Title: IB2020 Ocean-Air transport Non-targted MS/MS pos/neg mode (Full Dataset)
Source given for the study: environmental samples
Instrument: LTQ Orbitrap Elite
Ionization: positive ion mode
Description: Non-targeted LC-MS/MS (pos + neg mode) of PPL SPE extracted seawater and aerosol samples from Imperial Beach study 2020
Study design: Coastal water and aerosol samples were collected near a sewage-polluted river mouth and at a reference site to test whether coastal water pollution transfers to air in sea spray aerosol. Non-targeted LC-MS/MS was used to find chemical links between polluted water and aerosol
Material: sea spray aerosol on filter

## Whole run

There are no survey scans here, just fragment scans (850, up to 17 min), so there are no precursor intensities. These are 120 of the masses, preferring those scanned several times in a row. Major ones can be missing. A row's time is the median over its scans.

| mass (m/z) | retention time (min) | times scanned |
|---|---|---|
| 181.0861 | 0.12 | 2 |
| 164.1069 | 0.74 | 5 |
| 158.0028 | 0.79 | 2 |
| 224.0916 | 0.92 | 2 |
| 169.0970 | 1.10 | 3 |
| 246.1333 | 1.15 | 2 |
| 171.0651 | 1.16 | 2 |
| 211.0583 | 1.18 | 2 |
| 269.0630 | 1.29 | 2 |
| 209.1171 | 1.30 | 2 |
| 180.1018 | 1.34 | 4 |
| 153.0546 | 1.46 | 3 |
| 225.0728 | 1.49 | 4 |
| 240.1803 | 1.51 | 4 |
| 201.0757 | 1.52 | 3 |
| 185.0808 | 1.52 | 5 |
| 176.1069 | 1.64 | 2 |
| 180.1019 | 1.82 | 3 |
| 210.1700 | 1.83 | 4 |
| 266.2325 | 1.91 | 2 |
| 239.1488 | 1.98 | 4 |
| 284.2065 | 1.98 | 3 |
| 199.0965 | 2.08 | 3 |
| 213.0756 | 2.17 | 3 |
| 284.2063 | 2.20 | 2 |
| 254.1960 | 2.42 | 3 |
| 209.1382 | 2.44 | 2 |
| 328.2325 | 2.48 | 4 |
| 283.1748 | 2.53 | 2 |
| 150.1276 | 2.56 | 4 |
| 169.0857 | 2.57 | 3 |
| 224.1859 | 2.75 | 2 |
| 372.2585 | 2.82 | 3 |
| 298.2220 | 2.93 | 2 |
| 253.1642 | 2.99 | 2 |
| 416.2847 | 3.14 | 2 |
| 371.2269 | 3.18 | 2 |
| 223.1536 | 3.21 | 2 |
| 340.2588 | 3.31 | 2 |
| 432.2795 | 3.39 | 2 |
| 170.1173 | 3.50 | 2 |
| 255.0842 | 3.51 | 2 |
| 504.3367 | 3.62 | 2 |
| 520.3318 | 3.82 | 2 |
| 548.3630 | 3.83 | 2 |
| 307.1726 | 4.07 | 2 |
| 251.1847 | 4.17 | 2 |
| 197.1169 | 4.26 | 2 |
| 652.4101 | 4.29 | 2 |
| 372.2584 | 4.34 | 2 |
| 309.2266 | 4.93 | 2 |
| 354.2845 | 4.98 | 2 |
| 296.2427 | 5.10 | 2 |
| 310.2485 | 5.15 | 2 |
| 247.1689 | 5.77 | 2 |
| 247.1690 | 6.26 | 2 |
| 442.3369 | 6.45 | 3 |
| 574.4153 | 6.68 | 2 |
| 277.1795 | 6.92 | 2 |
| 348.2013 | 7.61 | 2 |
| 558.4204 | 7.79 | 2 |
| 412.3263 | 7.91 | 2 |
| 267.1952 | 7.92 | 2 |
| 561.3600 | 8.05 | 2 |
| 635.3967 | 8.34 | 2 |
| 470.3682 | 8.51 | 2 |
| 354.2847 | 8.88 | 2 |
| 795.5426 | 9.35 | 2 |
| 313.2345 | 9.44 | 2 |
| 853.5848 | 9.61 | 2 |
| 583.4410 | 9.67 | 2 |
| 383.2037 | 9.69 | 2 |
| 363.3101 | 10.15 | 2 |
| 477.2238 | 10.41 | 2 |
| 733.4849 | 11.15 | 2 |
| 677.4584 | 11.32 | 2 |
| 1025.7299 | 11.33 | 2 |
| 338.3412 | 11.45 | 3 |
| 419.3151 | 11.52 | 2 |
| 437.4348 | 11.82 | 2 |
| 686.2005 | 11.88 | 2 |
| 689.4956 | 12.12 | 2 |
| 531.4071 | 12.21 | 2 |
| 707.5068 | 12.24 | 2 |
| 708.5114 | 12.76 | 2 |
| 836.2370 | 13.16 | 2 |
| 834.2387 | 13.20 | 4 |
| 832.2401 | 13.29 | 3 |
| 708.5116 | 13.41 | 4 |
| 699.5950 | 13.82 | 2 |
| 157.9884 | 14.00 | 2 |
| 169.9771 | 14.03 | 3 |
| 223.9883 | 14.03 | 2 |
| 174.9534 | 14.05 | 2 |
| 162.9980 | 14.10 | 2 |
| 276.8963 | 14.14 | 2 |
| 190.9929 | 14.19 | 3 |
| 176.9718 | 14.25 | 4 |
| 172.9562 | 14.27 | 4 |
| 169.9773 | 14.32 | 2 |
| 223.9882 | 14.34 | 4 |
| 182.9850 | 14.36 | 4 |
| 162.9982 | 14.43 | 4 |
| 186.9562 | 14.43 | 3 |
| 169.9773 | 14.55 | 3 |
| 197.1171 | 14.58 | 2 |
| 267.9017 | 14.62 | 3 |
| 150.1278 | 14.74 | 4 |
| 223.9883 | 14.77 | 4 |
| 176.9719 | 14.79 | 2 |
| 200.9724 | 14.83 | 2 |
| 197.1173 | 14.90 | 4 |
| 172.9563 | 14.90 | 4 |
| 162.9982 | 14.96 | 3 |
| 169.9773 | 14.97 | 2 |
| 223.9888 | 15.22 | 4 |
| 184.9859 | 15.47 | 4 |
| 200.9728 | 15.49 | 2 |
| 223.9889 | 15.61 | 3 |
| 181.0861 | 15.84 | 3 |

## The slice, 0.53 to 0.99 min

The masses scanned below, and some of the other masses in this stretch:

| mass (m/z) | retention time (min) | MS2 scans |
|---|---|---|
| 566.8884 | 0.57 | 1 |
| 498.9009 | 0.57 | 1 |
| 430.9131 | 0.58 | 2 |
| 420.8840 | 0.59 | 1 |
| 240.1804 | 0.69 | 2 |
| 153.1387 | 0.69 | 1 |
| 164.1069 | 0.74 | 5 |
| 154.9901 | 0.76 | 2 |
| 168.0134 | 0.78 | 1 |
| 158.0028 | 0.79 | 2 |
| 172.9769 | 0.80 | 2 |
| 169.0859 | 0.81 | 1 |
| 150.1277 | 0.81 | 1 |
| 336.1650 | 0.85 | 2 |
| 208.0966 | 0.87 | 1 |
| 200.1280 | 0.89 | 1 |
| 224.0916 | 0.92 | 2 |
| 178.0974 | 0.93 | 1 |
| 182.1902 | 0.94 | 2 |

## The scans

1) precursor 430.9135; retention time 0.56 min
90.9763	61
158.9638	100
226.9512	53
Reads as salt cluster ion.

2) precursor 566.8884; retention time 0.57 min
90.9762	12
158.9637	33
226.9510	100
Reads as salt cluster ion.

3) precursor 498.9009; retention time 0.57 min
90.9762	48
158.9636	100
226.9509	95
Reads as salt cluster ion.

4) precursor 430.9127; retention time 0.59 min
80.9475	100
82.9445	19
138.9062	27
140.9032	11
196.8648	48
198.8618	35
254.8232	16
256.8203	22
Reads as salt cluster ion.

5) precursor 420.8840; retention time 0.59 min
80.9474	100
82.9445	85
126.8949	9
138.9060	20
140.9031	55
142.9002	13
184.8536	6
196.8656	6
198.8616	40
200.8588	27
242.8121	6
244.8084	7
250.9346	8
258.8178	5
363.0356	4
Reads as inorganic or metal-containing ion.

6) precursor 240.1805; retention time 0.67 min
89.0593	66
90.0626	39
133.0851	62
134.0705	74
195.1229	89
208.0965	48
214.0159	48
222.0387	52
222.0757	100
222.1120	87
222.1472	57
Tentative composition C10H26NO5+.

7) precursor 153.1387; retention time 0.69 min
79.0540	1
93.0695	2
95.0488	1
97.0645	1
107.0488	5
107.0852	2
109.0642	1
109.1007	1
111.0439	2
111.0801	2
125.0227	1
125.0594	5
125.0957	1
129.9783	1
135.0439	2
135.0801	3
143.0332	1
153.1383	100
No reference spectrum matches. No formula scored well. By mass alone: 109.1007 C8H13+, 107.0852 C8H11+, 93.0695 C7H9+, 79.0540 C6H7+.

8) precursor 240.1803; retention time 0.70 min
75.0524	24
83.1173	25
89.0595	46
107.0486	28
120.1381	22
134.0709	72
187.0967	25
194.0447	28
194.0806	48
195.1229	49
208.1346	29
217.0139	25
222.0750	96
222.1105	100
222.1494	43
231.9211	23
The ion is C10H26NO5+. This scan alone may not settle the call.

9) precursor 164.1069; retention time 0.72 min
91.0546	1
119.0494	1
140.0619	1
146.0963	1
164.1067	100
C10H14NO+; most likely C10H13NO as [M+H]+. No structure assigned.
Chance of each structure for C10H13NO [M+H]+:
0.11 Methcathinone, CNC(C)C(=O)c1ccccc1
0.89 not listed
Peak assignments:
91.0546 C7H7+ loss of C3H7NO
119.0494 C8H7O+ loss of C2H7N
146.0963 C10H12N+ loss of H2O
164.1067 C10H14NO+ (precursor)

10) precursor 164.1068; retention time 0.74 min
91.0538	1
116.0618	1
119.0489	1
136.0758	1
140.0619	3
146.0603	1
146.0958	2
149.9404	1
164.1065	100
C10H14NO+; most likely C10H13NO as [M+H]+. No structure assigned.
Peak assignments:
91.0538 C7H7+ loss of C3H7NO
116.0618 C9H8+•
119.0489 C8H7O+ loss of C2H7N
136.0758 C8H10NO+ loss of C2H4
146.0958 C10H12N+ loss of H2O
164.1065 C10H14NO+ (precursor)

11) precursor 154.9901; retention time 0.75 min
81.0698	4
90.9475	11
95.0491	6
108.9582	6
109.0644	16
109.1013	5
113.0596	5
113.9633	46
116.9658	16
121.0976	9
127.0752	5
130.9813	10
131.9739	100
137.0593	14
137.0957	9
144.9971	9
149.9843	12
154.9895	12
Reads as inorganic or metal-containing ion.

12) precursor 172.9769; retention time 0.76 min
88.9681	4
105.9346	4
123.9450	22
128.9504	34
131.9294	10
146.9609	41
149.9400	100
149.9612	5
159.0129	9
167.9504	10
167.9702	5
Reads as inorganic or metal-containing ion.

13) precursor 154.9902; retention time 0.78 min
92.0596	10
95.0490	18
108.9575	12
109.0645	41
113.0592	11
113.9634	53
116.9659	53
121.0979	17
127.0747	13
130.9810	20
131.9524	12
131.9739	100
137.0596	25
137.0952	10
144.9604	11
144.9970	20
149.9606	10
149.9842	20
Reads as iron adduct ion (FeC4H7N2O+). This scan alone may not settle the call.

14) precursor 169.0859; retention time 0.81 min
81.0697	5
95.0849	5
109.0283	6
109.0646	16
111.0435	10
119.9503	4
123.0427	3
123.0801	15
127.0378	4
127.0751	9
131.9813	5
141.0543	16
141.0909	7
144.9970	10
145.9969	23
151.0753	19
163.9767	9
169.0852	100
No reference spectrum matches. No formula scored well. Neutral losses: H2O to 151.0753, C2H4 to 141.0543, CH2O2 to 123.0801, C2H4O2 to 109.0646. By mass alone: 151.0753 C9H11O2+, 141.0909 C8H13O2+, 141.0543 C7H9O3+, 127.0751 C7H11O2+, 123.0801 C8H11O+, 111.0435 C6H7O2+, 109.0646 C7H9O+, 109.0283 C6H5O2+, 95.0849 C7H11+, 81.0697 C6H9+.

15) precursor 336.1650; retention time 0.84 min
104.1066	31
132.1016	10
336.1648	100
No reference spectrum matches. Ranked ion formulas (unconfirmed): C14H26NO8+, score 0.89. By mass alone: 132.1016 C6H14NO2+, 104.1066 C5H14NO+.

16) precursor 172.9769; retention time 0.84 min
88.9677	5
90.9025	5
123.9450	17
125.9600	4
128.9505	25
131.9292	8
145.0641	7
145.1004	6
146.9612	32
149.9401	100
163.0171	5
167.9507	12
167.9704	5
Reads as inorganic or metal-containing ion.

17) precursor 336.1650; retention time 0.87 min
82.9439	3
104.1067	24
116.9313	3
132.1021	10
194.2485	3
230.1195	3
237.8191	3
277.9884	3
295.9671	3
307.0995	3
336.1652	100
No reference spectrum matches. Ranked ion formulas (unconfirmed): C14H26NO8+, score 0.18. By mass alone: 132.1021 C6H14NO2+, 104.1067 C5H14NO+.

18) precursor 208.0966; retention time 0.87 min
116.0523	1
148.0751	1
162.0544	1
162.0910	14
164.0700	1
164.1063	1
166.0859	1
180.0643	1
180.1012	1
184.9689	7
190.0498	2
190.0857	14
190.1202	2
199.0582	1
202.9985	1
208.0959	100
The ion is C11H14NO3+.
Peak assignments:
148.0751 C9H10NO+ loss of C2H4O2
162.0544 C9H8NO2+ loss of C2H6O
162.0910 C10H12NO+ loss of CH2O2
164.0700 C9H10NO2+ loss of C2H4O
164.1063 C10H14NO+ loss of CO2
166.0859 C9H12NO2+ loss of C2H2O
180.0643 C9H10NO3+ loss of C2H4
180.1012 C10H14NO2+ loss of CO
190.0857 C11H12NO2+ loss of H2O
208.0959 C11H14NO3+ (precursor)

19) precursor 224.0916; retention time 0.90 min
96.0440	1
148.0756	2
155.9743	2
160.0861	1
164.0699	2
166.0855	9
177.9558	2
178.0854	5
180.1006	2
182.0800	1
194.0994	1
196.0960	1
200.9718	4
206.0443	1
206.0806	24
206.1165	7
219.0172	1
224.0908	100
C11H14NO4+; most likely C11H13NO4 as [M+H]+. No structure assigned.
Peak assignments:
96.0440 C5H6NO+ loss of C6H8O3
148.0756 C9H10NO+ loss of C2H4O3
164.0699 C9H10NO2+ loss of C2H4O2
166.0855 C9H12NO2+ loss of C2H2O2
178.0854 C10H12NO2+ loss of CH2O2
180.1006 C10H14NO2+ loss of CO2
182.0800 C9H12NO3+ loss of C2H2O
196.0960 C10H14NO3+ loss of CO
206.0806 C11H12NO3+ loss of H2O
224.0908 C11H14NO4+ (precursor)

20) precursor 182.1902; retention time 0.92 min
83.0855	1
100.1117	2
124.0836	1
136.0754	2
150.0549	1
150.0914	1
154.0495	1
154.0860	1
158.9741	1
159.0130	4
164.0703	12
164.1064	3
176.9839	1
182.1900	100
Tentative composition C12H24N+.

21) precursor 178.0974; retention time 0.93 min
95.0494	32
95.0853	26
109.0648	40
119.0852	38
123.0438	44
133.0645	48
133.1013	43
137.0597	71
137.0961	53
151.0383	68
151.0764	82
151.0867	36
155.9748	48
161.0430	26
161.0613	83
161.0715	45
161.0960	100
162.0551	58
The ion is C9H12N3O+. This scan alone may not settle the call.

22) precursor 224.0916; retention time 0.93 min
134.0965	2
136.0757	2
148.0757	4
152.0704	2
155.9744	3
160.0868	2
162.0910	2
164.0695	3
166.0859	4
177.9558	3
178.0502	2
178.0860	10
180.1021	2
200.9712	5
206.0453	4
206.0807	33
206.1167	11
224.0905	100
C11H14NO4+; most likely C11H13NO4 as [M+H]+. No structure assigned.
Peak assignments:
134.0965 C9H12N+ loss of C2H2O4
136.0757 C8H10NO+ loss of C3H4O3
148.0757 C9H10NO+ loss of C2H4O3
152.0704 C8H10NO2+ loss of C3H4O2
162.0910 C10H12NO+ loss of CH2O3
164.0695 C9H10NO2+ loss of C2H4O2
166.0859 C9H12NO2+ loss of C2H2O2
178.0502 C9H8NO3+ loss of C2H6O
178.0860 C10H12NO2+ loss of CH2O2
180.1021 C10H14NO2+ loss of CO2
206.0807 C11H12NO3+ loss of H2O
224.0905 C11H14NO4+ (precursor)

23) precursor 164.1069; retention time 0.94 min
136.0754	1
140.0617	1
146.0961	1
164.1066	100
The ion is C10H14NO+.
Peak assignments:
136.0754 C8H10NO+ loss of C2H4
146.0961 C10H12N+ loss of H2O
164.1066 C10H14NO+ (precursor)

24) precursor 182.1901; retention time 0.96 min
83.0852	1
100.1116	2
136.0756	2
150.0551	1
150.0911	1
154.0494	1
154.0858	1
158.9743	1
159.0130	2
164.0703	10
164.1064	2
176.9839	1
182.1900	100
Tentative composition C12H24N+.

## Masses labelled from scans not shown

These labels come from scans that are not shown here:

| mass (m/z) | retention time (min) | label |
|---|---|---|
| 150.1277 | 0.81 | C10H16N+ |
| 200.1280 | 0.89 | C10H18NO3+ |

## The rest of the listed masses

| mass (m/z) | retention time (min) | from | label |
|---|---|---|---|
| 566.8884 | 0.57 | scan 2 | probably a salt cluster ion |
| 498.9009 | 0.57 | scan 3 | probably a salt cluster ion |
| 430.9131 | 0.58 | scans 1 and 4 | probably a salt cluster ion |
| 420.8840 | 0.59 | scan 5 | probably an inorganic or metal-containing ion |
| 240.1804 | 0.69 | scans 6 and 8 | tentatively C10H26NO5+ |
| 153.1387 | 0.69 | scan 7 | unlabelled |
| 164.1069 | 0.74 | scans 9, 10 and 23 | probably C10H13NO [M+H]+ |
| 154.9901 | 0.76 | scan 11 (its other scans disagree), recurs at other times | probably an inorganic or metal-containing ion (perhaps background, or a peak's tail) |
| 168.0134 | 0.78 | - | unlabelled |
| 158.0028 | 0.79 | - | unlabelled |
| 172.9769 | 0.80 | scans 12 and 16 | probably an inorganic or metal-containing ion |
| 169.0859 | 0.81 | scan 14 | unlabelled |
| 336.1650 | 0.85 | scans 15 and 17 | unlabelled |
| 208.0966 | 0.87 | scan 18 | C11H14NO3+ |
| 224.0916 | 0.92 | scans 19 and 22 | probably C11H13NO4 [M+H]+ |
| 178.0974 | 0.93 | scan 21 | probably C9H12N3O+ |
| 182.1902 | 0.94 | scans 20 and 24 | tentatively C12H24N+ |